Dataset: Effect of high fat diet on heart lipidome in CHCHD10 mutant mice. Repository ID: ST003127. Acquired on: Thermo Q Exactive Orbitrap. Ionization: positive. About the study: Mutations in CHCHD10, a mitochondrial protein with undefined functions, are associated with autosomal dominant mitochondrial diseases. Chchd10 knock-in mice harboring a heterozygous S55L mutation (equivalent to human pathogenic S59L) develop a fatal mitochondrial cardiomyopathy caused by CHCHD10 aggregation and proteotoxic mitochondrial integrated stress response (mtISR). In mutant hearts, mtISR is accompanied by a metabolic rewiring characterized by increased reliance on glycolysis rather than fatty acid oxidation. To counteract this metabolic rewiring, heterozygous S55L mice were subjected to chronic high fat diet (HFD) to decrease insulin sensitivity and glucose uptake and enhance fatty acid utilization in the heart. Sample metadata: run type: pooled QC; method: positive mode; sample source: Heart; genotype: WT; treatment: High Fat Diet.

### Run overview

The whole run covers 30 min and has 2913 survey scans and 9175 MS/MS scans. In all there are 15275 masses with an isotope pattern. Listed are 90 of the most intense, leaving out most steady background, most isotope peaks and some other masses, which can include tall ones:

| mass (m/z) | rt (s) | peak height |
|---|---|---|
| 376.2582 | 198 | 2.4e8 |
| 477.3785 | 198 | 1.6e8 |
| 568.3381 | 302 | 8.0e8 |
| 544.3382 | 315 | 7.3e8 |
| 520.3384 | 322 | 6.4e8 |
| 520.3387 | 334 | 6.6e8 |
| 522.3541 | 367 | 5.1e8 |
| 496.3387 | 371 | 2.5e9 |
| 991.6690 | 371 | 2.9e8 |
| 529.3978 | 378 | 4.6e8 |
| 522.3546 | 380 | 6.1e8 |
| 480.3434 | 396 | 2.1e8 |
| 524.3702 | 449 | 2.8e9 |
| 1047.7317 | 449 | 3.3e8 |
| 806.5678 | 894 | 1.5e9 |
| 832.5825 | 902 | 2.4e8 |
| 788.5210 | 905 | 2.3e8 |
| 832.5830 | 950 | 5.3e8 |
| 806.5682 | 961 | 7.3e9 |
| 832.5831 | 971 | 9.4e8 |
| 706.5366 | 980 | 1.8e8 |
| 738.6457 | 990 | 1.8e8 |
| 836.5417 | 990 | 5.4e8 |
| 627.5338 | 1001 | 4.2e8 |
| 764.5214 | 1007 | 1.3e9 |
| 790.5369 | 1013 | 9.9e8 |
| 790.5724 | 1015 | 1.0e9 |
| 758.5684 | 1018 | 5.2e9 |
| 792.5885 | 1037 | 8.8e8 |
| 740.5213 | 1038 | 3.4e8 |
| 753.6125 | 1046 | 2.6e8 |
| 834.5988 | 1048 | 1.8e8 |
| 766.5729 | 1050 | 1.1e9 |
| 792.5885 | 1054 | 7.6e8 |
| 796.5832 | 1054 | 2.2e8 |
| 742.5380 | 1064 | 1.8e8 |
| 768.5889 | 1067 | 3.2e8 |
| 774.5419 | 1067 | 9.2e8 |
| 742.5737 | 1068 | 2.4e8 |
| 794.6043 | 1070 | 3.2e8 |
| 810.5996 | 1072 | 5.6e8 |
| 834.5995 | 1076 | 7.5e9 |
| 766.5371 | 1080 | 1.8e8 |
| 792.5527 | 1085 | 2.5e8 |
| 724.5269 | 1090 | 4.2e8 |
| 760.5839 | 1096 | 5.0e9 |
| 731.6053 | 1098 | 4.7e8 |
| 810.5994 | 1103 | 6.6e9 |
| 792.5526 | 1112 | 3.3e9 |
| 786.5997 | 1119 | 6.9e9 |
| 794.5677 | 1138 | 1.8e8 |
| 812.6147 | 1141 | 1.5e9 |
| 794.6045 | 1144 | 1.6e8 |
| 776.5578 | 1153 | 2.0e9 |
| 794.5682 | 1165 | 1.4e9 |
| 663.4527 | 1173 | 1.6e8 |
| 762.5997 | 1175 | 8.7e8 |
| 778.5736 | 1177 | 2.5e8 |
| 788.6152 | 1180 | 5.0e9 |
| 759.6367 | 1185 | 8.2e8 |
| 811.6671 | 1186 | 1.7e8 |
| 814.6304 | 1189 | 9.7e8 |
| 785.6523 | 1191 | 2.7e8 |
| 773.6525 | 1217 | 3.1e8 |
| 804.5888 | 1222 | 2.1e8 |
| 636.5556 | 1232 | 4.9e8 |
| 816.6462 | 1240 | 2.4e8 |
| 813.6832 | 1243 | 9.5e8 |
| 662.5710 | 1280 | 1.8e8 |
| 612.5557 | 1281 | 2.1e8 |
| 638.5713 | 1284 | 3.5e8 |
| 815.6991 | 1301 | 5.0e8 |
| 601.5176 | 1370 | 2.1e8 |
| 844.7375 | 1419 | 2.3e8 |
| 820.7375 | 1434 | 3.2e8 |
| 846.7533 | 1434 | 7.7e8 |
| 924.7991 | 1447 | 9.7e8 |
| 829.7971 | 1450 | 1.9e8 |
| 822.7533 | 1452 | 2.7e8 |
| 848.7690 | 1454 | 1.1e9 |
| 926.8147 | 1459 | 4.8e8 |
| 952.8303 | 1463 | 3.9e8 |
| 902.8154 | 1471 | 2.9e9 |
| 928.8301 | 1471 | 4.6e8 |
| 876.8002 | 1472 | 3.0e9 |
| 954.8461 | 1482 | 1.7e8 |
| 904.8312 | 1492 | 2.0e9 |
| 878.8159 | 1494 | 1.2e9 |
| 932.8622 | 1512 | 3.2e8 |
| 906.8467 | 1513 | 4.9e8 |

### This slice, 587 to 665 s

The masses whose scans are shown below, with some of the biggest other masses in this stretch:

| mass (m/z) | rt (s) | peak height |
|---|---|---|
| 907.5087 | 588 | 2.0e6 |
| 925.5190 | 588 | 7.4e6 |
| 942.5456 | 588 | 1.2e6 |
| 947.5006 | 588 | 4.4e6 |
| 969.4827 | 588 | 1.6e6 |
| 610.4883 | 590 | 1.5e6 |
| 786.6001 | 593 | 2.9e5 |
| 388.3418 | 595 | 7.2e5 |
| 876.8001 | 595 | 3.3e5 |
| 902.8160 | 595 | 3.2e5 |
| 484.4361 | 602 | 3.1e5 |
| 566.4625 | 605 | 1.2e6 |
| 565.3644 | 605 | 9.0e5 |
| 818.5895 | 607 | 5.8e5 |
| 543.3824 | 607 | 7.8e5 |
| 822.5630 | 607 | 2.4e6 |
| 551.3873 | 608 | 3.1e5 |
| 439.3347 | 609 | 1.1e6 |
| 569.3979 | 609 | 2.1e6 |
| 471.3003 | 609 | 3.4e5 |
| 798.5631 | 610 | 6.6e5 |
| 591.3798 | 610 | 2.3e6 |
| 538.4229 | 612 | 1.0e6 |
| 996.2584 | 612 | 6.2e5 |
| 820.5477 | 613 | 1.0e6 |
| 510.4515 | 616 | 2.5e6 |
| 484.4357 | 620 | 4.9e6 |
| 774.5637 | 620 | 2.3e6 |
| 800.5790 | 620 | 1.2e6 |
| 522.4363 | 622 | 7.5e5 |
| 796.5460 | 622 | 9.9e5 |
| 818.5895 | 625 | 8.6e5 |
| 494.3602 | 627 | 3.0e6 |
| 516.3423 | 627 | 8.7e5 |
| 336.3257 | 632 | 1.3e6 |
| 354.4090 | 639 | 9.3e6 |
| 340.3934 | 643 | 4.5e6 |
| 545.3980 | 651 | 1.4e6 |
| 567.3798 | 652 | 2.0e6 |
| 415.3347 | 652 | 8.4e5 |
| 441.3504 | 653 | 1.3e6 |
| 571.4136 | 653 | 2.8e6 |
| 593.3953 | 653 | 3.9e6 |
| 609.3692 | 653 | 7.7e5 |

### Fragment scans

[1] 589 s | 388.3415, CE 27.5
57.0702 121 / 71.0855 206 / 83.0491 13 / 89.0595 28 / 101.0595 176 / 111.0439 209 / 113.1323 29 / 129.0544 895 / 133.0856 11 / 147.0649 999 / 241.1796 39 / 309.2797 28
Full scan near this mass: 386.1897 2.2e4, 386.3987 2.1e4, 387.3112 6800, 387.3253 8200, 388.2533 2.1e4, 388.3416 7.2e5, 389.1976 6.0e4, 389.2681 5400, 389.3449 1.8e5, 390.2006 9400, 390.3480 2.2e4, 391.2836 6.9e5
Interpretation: Ion formula C22H46NO4+; adduct and structure open. Class: Fatty Acyls.
Peak assignments:
  57.0702 = C4H9+
  71.0855 = C5H11+
  101.0595 = C5H9O2+
  111.0439 = C6H7O2+
  129.0544 = C6H9O3+
  147.0649 = C6H11O4+

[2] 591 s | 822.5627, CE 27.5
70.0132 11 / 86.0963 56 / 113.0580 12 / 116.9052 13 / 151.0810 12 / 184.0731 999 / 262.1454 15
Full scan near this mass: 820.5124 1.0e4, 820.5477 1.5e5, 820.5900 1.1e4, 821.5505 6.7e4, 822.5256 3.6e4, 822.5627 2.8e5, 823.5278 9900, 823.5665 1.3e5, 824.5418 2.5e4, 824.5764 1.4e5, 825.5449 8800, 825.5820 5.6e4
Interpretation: Ion C46H81NO9P+, likely [M+H-H2O]+ of C46H82NO10P; structure open. Class: Glycerophospholipids.
Peak assignments:
  86.0963 = C5H12N+

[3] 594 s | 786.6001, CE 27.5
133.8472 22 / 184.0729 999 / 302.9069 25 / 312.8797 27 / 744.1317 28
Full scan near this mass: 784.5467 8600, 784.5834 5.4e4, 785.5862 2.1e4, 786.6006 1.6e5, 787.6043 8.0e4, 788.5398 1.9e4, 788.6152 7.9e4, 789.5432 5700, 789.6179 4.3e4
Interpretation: Level 3: PC 36:2 | C44H84NO8P | [M+H]+.

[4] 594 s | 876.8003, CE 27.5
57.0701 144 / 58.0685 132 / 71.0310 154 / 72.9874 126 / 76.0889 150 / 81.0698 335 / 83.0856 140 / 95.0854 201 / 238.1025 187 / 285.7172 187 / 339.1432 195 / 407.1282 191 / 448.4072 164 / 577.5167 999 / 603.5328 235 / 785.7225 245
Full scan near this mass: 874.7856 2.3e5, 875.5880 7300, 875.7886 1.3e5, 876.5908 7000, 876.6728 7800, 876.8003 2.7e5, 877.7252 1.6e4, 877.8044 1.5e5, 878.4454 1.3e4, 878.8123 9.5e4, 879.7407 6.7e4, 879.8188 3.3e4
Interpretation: Ion formula C55H106NO6+; adduct and structure open. Class: Glycerolipids.
Peak assignments:
  57.0701 = C4H9+
  81.0698 = C6H9+
  83.0856 = C6H11+
  95.0854 = C7H11+
  448.4072 = C33H52+•
  577.5167 = C37H69O4+
  603.5328 = C39H71O4+
  785.7225 = C51H95NO4+•

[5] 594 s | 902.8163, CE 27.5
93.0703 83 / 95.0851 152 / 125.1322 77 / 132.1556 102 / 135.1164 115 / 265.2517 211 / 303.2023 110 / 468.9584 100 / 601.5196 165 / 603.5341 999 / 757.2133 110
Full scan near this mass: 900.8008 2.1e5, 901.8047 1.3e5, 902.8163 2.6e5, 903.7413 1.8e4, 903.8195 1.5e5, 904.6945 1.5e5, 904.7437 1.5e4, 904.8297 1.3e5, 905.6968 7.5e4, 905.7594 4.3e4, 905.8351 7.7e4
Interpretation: Level 3: TG 54:3 | C57H104O6 | [M+NH4]+.
Peak assignments:
  93.0703 = C7H9+
  95.0851 = C7H11+
  125.1322 = C9H17+
  135.1164 = C10H15+
  265.2517 = C18H33O+
  601.5196 = C39H69O4+
  603.5341 = C39H71O4+

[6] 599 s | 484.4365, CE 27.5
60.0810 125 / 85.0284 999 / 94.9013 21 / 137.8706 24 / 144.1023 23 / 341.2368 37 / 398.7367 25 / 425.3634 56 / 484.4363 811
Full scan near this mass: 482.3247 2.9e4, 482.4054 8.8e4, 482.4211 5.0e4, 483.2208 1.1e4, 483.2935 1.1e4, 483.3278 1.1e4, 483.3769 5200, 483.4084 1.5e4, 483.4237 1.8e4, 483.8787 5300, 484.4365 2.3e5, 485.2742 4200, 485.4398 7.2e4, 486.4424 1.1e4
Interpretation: Level 3: CAR 22:0 | C29H57NO4 | [M+H]+.
Peak assignments:
  60.0810 = C3H10N+
  85.0284 = C4H5O2+
  425.3634 = C26H49O4+ (loss of C3H9N)
  484.4363 = C29H58NO4+ precursor

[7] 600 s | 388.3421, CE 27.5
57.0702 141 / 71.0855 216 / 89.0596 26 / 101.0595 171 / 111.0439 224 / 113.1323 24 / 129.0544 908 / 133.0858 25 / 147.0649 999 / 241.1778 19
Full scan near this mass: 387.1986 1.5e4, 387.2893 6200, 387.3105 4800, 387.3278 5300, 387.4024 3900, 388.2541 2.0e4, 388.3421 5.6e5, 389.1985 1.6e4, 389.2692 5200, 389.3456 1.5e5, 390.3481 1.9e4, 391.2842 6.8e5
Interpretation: Ion formula C22H46NO4+; adduct and structure open. Class: Fatty Acyls.
Peak assignments:
  57.0702 = C4H9+
  71.0855 = C5H11+
  101.0595 = C5H9O2+
  111.0439 = C6H7O2+
  129.0544 = C6H9O3+
  147.0649 = C6H11O4+

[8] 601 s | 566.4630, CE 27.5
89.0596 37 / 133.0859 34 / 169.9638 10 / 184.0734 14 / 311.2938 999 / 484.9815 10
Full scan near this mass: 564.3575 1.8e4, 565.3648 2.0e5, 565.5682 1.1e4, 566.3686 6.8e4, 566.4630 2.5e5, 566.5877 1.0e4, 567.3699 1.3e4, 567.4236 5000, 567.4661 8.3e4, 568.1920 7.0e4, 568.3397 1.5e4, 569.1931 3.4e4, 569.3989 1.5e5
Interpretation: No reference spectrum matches. Formula candidates: C30H64NO8+, score 0.44.

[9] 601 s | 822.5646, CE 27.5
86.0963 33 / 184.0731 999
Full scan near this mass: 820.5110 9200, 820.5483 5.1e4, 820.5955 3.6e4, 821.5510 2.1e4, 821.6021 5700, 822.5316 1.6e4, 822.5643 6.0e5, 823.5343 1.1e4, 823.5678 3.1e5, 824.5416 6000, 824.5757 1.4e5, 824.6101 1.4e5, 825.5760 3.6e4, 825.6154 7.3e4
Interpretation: Probably PC 38:6;O, C46H80NO9P, as [M+H]+.

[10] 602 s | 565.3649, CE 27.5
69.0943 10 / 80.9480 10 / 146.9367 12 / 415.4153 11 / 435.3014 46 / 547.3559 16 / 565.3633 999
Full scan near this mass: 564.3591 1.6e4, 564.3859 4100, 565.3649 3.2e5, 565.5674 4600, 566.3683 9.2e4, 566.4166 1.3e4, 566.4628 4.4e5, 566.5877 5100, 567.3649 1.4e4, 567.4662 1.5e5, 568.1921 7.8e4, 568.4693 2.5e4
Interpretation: Ion C29H54N2NaO5S+, likely [M+Na]+ of C29H54N2O5S; structure open. Class: Fatty Acyls. Another ion of the same compound would help confirm this.
Peak assignments:
  146.9367 = CNaO5S+
  435.3014 = C23H44N2NaO2S+
  547.3559 = C29H52N2NaO4S+ (loss of H2O)
  565.3633 = C29H54N2NaO5S+ precursor

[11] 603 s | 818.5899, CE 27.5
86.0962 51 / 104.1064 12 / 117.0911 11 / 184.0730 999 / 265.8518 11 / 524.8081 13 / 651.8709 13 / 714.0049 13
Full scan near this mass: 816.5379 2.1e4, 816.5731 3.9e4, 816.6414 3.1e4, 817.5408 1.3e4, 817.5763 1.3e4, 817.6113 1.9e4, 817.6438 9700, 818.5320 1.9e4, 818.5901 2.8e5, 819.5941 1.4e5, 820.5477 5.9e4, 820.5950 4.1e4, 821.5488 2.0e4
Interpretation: Probably PC 36:2;O2, C44H84NO10P, as [M+H]+.
Peak assignments:
  86.0962 = C5H12N+

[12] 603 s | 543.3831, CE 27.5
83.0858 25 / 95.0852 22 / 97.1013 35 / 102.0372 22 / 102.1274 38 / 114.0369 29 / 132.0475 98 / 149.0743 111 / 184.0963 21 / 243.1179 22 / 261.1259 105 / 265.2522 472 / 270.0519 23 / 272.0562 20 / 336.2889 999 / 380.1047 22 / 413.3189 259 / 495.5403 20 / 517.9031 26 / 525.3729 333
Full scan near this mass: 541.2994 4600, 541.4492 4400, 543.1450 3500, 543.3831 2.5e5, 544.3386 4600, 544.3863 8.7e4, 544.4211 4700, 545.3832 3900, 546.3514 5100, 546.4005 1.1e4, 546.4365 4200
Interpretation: Comes out with scan 10, and the two masses fit one molecule, C29H54N2O5S, as [M+Na]+ there and [M+H]+ here. So this ion is probably C29H55N2O5S+.
Possible structures for C29H54N2O5S [M+H]+ (probability):
  CCCCCCCCC=CCCCCCCCC(=O)SCCNC(=O)CCNC(=O)C(O)C(C)(C)CO (in silico), p=0.17
  other, p=0.83
Peak assignments:
  132.0475 = C5H10NOS+
  149.0743 = C5H13N2OS+
  261.1259 = C11H21N2O3S+
  265.2522 = C18H33O+
  336.2889 = C21H38NO2+
  413.3189 = C23H45N2O2S+
  525.3729 = C29H53N2O4S+ (loss of H2O)

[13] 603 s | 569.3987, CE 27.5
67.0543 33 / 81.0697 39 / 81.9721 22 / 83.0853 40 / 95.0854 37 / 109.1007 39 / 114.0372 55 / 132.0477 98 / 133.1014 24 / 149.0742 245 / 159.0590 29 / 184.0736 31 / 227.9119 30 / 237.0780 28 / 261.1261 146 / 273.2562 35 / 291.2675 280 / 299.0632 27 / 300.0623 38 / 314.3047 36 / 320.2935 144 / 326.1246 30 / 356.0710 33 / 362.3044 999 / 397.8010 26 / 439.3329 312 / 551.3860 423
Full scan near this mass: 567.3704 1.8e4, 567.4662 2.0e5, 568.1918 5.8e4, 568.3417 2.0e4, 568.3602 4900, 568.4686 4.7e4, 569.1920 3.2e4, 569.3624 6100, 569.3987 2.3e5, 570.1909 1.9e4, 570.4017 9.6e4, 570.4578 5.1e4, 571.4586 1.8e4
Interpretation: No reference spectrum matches. Formula candidates: C31H57N2O5S+, score 0.08.

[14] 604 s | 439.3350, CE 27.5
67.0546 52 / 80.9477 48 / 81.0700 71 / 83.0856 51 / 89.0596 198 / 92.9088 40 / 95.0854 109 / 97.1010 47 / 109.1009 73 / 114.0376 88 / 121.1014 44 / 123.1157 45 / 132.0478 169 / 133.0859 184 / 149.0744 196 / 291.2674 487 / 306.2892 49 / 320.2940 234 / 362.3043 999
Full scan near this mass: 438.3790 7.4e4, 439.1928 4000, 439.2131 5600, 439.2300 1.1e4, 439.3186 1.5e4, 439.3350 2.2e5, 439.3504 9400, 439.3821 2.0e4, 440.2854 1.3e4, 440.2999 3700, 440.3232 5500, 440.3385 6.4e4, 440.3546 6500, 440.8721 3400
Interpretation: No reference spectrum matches. No formula scored well. Small ions: 133.0859 C6H13O3+, 109.1009 C8H13+, 95.0854 C7H11+, 89.0596 C4H9O2+, 83.0856 C6H11+, 81.0700 C6H9+, 67.0546 C5H7+. Commonly read as 133.0859 (polyethylene glycol unit), 89.0596 (polyethylene glycol unit), though other structures fit.

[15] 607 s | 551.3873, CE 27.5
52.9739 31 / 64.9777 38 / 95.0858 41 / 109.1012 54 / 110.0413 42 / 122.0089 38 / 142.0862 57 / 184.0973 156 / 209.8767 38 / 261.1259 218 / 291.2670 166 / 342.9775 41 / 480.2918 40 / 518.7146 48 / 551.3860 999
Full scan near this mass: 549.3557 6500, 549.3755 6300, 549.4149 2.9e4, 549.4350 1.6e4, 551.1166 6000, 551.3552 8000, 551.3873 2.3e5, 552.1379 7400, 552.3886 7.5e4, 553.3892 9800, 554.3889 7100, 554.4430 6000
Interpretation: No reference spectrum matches. No formula scored well. Small ions: 142.0862 C7H12NO2+, 109.1012 C8H13+, 95.0858 C7H11+.

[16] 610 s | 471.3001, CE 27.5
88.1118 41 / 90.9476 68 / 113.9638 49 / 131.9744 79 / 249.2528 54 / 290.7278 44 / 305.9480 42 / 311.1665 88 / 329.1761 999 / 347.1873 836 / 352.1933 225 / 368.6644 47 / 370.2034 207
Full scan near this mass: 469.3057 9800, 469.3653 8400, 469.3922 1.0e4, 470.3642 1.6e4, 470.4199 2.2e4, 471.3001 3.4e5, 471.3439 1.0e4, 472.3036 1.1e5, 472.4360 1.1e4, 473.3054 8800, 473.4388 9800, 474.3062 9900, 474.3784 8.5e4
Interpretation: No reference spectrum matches. Formula candidates: C31H39N2O2+, score 0.61. If right, neutral C31H38N2O2, [M+H]+.

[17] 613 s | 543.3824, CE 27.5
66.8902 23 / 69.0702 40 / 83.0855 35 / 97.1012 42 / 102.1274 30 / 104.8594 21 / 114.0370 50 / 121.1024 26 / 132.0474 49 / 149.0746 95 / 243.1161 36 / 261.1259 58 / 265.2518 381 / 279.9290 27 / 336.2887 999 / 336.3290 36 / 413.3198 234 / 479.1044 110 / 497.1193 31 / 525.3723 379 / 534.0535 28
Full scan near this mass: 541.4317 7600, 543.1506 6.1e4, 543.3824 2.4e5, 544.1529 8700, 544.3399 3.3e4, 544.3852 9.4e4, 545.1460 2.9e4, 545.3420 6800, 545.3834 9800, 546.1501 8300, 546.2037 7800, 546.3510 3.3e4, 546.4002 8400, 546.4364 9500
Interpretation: Comes out with scan 10, and together they fit one molecule, C29H54N2O5S, as [M+Na]+ there and [M+H]+ here. So this ion is probably C29H55N2O5S+.
Possible structures for C29H54N2O5S [M+H]+ (probability):
  CCCCCCCCC=CCCCCCCCC(=O)SCCNC(=O)CCNC(=O)C(O)C(C)(C)CO (in silico), p=0.17
  other, p=0.83
Peak assignments:
  69.0702 = C5H9+
  97.1012 = C7H13+
  114.0370 = C5H8NS+
  132.0474 = C5H10NOS+
  149.0746 = C5H13N2OS+
  261.1259 = C11H21N2O3S+
  265.2518 = C18H33O+
  336.2887 = C21H38NO2+
  413.3198 = C23H45N2O2S+
  525.3723 = C29H53N2O4S+ (loss of H2O)

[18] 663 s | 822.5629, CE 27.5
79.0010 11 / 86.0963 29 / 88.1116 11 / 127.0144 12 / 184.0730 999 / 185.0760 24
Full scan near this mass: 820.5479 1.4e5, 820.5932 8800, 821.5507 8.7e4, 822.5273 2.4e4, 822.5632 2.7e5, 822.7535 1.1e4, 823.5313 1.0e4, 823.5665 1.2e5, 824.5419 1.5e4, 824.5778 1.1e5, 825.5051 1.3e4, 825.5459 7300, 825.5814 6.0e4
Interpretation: Probably PC 38:6;O, C46H80NO9P, as [M+H]+.

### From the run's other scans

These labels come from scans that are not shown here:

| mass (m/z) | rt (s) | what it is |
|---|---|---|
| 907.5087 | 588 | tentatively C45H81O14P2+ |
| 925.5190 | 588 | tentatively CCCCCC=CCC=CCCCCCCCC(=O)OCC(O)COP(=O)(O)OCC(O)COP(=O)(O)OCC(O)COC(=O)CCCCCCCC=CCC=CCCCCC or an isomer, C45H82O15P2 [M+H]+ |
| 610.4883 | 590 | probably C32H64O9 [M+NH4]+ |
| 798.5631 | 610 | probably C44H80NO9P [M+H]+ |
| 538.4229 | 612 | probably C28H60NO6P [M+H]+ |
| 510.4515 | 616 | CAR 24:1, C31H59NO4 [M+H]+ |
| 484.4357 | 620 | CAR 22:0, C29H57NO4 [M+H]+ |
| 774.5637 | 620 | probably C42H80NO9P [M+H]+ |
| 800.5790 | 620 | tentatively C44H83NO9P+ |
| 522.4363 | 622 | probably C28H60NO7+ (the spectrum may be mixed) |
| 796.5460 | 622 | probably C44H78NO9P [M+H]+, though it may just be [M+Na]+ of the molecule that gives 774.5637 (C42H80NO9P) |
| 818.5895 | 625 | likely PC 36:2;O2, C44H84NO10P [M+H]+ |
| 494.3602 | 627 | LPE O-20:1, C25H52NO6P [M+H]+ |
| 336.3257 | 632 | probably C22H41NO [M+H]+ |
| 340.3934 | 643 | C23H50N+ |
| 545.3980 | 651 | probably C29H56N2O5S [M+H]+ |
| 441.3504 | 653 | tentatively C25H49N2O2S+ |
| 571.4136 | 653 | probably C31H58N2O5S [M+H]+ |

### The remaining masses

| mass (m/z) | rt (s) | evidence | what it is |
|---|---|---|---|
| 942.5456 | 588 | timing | probably [M+NH4]+ of the molecule that gives 925.5190 (C45H82O15P2) |
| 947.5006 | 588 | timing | probably [M+Na]+ of the molecule that gives 925.5190 (C45H82O15P2) |
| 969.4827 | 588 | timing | probably [M+2Na-H]+ of the molecule that gives 925.5190 (C45H82O15P2) |
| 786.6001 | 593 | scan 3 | PC 36:2, C44H84NO8P [M+H]+ |
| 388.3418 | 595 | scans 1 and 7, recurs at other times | C22H46NO4+ (perhaps background, or a peak's tail) |
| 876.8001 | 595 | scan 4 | C55H106NO6+ |
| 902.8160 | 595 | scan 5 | TG 54:3, C57H104O6 [M+NH4]+ |
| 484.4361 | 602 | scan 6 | CAR 22:0, C29H57NO4 [M+H]+ |
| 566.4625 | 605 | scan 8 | no label |
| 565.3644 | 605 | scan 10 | probably C29H54N2O5S [M+Na]+ |
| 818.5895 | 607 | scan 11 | likely PC 36:2;O2, C44H84NO10P [M+H]+ |
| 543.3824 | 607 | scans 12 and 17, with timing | probably [M+H]+ of the molecule that gives 565.3644 (C29H54N2O5S) |
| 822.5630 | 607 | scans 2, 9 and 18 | likely PC 38:6;O, C46H80NO9P [M+H]+ |
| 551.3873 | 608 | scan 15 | no label |
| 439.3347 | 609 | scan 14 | no label |
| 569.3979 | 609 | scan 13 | no label |
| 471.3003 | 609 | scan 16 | no label |
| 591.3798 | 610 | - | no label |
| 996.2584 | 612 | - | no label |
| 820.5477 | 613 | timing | probably [M+Na]+ of the molecule that gives 798.5631 (C44H80NO9P) |
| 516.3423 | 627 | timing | probably [M+Na]+ of the molecule that gives 494.3602 (LPE O-20:1) |
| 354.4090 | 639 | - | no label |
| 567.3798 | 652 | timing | probably [M+Na]+ of the molecule that gives 545.3980 (C29H56N2O5S) |
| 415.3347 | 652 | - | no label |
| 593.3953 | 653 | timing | probably [M+Na]+ of the molecule that gives 571.4136 (C31H58N2O5S) |
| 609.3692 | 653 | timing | probably [M+K]+ of the molecule that gives 571.4136 (C31H58N2O5S) |

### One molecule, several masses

- At 588 s, 4 masses probably come from one molecule, tentatively CCCCCC=CCC=CCCCCCCCC(=O)OCC(O)COP(=O)(O)OCC(O)COP(=O)(O)OCC(O)COC(=O)CCCCCCCC=CCC=CCCCCC or an isomer (C45H82O15P2): 925.5190 [M+H]+, 947.5006 [M+Na]+, 942.5456 [M+NH4]+ and 969.4827 [M+2Na-H]+.
- At 605 s, 2 masses probably come from one molecule, C29H54N2O5S: 565.3644 [M+Na]+ and 543.3824 [M+H]+.
- At 610 s, 2 masses probably come from one molecule, C44H80NO9P: 798.5631 [M+H]+ and 820.5477 [M+Na]+.
- At 627 s, 2 masses probably come from one molecule, LPE O-20:1 (C25H52NO6P): 494.3602 [M+H]+ and 516.3423 [M+Na]+.
- At 651 s, 2 masses probably come from one molecule, C29H56N2O5S: 545.3980 [M+H]+ and 567.3798 [M+Na]+.
- At 653 s, 3 masses probably come from one molecule, C31H58N2O5S: 571.4136 [M+H]+, 593.3953 [M+Na]+ and 609.3692 [M+K]+.